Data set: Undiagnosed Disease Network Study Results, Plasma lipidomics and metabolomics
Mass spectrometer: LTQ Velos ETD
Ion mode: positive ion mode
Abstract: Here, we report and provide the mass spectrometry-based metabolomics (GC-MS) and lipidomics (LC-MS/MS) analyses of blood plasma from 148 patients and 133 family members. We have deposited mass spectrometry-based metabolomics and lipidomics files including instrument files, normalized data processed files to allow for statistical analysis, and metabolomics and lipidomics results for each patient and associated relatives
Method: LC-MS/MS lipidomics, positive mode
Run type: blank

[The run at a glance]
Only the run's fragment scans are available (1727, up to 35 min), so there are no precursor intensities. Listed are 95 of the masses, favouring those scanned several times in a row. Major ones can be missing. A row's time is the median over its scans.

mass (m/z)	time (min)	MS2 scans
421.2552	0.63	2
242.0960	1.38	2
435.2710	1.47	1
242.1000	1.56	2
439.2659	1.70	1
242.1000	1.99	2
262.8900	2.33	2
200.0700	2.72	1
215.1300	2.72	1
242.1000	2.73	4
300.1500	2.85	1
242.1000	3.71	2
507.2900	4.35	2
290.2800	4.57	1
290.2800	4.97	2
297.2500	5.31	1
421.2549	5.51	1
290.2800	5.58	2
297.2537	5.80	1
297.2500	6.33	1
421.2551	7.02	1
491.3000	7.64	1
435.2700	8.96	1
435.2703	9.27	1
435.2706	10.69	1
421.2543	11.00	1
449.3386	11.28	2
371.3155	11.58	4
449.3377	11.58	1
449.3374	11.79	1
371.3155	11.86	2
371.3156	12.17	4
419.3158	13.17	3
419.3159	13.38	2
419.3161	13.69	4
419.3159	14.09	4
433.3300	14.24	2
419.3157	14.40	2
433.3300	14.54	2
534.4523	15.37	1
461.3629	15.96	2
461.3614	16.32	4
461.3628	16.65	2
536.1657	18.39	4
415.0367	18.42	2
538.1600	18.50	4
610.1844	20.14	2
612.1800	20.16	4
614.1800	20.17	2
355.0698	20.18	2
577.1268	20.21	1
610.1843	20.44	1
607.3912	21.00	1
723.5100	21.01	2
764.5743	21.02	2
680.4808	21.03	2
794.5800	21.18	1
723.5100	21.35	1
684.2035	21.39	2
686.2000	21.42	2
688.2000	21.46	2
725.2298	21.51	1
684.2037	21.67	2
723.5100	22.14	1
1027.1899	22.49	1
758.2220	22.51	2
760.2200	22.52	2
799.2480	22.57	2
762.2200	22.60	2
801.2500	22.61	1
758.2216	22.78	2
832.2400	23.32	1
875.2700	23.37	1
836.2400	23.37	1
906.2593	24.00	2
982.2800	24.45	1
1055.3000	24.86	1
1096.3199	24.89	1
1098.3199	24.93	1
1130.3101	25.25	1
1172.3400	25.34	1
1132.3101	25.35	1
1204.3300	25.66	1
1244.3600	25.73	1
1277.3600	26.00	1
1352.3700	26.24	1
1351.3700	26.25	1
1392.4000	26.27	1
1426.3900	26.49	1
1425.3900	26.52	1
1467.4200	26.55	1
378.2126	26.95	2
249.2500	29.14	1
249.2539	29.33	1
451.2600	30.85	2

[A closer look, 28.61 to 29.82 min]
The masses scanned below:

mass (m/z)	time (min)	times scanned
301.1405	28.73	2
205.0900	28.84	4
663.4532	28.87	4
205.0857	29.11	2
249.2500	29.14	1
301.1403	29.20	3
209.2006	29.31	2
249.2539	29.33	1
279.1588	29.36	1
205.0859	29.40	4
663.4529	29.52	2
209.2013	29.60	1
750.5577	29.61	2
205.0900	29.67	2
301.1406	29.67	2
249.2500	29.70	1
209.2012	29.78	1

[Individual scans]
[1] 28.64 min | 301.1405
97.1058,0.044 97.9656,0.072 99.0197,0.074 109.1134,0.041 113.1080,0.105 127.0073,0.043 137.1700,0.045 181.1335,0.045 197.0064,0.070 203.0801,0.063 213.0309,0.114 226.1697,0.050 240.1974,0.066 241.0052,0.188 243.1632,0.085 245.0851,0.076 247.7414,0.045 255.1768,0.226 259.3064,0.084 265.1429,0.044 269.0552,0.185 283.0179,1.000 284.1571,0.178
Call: Tentative composition C16H22NaO4+. A better scan would help confirm this. Some main peaks are unassigned, so the spectrum may be mixed.

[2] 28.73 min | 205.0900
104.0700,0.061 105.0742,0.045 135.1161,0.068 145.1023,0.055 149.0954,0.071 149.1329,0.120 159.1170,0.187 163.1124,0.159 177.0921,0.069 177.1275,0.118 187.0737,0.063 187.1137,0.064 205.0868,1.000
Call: Not annotated.

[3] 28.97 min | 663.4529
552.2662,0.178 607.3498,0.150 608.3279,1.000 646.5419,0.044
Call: Ion formula C42H64O4P+; adduct and structure open. A better scan would help confirm this. Some main peaks are unassigned, so the spectrum may be mixed.

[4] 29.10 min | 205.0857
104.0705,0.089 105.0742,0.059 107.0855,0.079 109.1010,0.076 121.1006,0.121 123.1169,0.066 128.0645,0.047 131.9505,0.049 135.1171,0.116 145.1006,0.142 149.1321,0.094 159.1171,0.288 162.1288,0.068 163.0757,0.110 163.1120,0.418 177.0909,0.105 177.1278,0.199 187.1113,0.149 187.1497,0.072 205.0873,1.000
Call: Ion formula C12H13O3+; adduct and structure open. A better scan would help confirm this.

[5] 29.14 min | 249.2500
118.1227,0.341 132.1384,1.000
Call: No annotation.

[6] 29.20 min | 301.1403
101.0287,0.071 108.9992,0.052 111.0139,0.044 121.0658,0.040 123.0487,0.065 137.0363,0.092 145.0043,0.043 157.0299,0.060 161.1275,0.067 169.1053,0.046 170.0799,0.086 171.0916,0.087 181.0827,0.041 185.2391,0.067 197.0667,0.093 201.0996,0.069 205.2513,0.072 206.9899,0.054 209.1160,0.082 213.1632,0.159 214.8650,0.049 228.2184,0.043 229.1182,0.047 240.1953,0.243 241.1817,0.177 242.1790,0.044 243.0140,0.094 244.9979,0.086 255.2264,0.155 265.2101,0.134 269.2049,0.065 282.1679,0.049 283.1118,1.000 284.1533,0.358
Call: Tentative composition C16H22NaO4+. A better scan would help confirm this. Some main peaks are unassigned, so the spectrum may be mixed.

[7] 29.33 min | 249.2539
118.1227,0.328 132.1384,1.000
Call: Low-mass fragments fit 132.1384 C7H18NO+, 118.1227 C6H16NO+.

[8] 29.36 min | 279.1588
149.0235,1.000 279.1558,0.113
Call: [M+H]+ of C16H22O4; a weak lead is Dibutyl phthalate, CCCCOC(=O)c1ccccc1C(=O)OCCCC or something close to it. Estimated probability 0.52. Likely class: Benzene and substituted derivatives.
Fragment ions:
m/z 149.0235 C8H5O3+ loss of C8H18O
m/z 279.1558 C16H23O4+ precursor

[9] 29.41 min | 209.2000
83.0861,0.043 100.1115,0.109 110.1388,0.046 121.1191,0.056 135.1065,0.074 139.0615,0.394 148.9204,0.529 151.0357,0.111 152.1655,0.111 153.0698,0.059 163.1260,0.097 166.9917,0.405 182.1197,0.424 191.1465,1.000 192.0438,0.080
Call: Tentative composition C13H25N2+. A better scan would help confirm this. Some main peaks are unassigned, so the spectrum may be mixed.

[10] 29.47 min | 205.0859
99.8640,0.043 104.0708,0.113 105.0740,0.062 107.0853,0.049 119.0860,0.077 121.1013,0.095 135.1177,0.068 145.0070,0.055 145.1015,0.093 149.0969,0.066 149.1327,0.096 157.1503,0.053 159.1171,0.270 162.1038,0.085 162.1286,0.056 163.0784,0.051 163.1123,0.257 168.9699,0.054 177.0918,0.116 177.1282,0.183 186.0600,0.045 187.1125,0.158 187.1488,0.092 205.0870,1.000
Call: Tentative composition C12H13O3+. A better scan would help confirm this.

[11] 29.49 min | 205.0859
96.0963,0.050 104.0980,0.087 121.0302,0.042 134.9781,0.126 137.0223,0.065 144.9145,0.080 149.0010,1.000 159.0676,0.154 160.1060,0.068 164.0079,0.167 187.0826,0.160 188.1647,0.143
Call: Tentative composition C12H13O3+. A better scan would help confirm this. Some main peaks are unassigned, so the spectrum may be mixed.

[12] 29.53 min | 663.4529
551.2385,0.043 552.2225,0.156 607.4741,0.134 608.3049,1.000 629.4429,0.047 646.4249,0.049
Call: Ion formula C42H64O4P+; adduct and structure open. A better scan would help confirm this. Some main peaks are unassigned, so the spectrum may be mixed.

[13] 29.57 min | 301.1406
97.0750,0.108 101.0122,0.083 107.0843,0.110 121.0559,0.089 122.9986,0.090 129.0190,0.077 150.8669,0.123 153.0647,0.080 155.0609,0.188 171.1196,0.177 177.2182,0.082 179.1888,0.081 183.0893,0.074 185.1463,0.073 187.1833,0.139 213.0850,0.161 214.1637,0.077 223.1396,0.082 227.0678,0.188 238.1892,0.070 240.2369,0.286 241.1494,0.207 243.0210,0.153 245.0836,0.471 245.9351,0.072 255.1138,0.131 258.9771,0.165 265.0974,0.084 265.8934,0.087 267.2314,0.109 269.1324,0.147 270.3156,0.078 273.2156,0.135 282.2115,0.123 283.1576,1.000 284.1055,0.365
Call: Tentative composition C16H22NaO4+. A better scan would help confirm this. Some main peaks are unassigned, so the spectrum may be mixed.

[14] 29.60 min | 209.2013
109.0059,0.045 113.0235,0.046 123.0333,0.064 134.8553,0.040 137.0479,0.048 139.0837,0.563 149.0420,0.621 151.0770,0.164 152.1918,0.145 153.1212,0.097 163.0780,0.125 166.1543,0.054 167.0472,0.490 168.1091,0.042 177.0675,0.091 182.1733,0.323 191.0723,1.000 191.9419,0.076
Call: Ion formula C13H25N2+; adduct and structure open. A better scan would help confirm this. Some main peaks are unassigned, so the spectrum may be mixed.

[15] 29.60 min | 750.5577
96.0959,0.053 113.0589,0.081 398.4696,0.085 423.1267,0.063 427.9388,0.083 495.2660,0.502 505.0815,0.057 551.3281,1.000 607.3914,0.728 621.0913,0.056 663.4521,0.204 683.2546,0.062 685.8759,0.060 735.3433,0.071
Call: Ranked ion formulas (unconfirmed): C47H77NO4P+ 0.09.

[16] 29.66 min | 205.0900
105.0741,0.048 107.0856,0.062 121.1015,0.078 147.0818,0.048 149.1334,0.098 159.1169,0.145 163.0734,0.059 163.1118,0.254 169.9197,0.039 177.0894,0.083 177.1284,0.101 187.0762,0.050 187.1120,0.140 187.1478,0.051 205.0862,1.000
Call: No annotation.

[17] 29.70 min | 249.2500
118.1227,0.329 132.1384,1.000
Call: No confident match or formula.

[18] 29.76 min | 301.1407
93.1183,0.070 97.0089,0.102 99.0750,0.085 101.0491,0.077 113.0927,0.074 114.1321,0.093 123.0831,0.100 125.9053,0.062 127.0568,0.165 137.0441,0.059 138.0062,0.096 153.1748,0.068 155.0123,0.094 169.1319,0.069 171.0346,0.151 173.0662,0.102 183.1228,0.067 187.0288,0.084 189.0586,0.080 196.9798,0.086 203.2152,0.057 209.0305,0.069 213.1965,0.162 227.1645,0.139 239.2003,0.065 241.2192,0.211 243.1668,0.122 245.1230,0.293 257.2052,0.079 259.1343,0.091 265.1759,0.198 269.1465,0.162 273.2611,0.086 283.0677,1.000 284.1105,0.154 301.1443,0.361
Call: Tentative composition C16H22NaO4+. A better scan would help confirm this. Some main peaks are unassigned, so the spectrum may be mixed.

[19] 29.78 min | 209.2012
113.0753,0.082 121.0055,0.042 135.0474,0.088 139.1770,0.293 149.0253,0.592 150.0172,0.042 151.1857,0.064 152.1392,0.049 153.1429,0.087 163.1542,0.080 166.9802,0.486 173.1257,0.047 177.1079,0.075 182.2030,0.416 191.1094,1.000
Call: Ion formula C13H25N2+; adduct and structure open. A better scan would help confirm this. Some main peaks are unassigned, so the spectrum may be mixed.

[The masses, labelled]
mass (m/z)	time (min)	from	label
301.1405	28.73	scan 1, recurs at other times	tentatively C16H22NaO4+ (the spectrum may be mixed) (perhaps background, or a peak's tail)
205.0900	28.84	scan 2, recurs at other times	unknown (perhaps background, or a peak's tail)
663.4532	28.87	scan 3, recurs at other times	probably C42H64O4P+ (the spectrum may be mixed) (perhaps background, or a peak's tail)
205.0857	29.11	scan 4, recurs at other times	probably C12H13O3+ (perhaps background, or a peak's tail)
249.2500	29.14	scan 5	unknown
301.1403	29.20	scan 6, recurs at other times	tentatively C16H22NaO4+ (the spectrum may be mixed) (perhaps background, or a peak's tail)
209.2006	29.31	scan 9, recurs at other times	tentatively C13H25N2+ (the spectrum may be mixed) (perhaps background, or a peak's tail)
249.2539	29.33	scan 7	unknown
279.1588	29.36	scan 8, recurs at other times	tentatively Dibutyl phthalate or an isomer, C16H22O4 [M+H]+, usually a lab contaminant (perhaps background, or a peak's tail)
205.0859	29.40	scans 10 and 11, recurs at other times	tentatively C12H13O3+ (perhaps background, or a peak's tail)
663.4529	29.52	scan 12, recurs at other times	probably C42H64O4P+ (the spectrum may be mixed) (perhaps background, or a peak's tail)
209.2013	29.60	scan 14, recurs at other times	probably C13H25N2+ (the spectrum may be mixed) (perhaps background, or a peak's tail)
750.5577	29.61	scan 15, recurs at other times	unknown (perhaps background, or a peak's tail)
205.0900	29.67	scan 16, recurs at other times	unknown (perhaps background, or a peak's tail)
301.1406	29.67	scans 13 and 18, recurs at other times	tentatively C16H22NaO4+ (the spectrum may be mixed) (perhaps background, or a peak's tail)
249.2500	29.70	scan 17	unknown
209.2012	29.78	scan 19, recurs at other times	probably C13H25N2+ (the spectrum may be mixed) (perhaps background, or a peak's tail)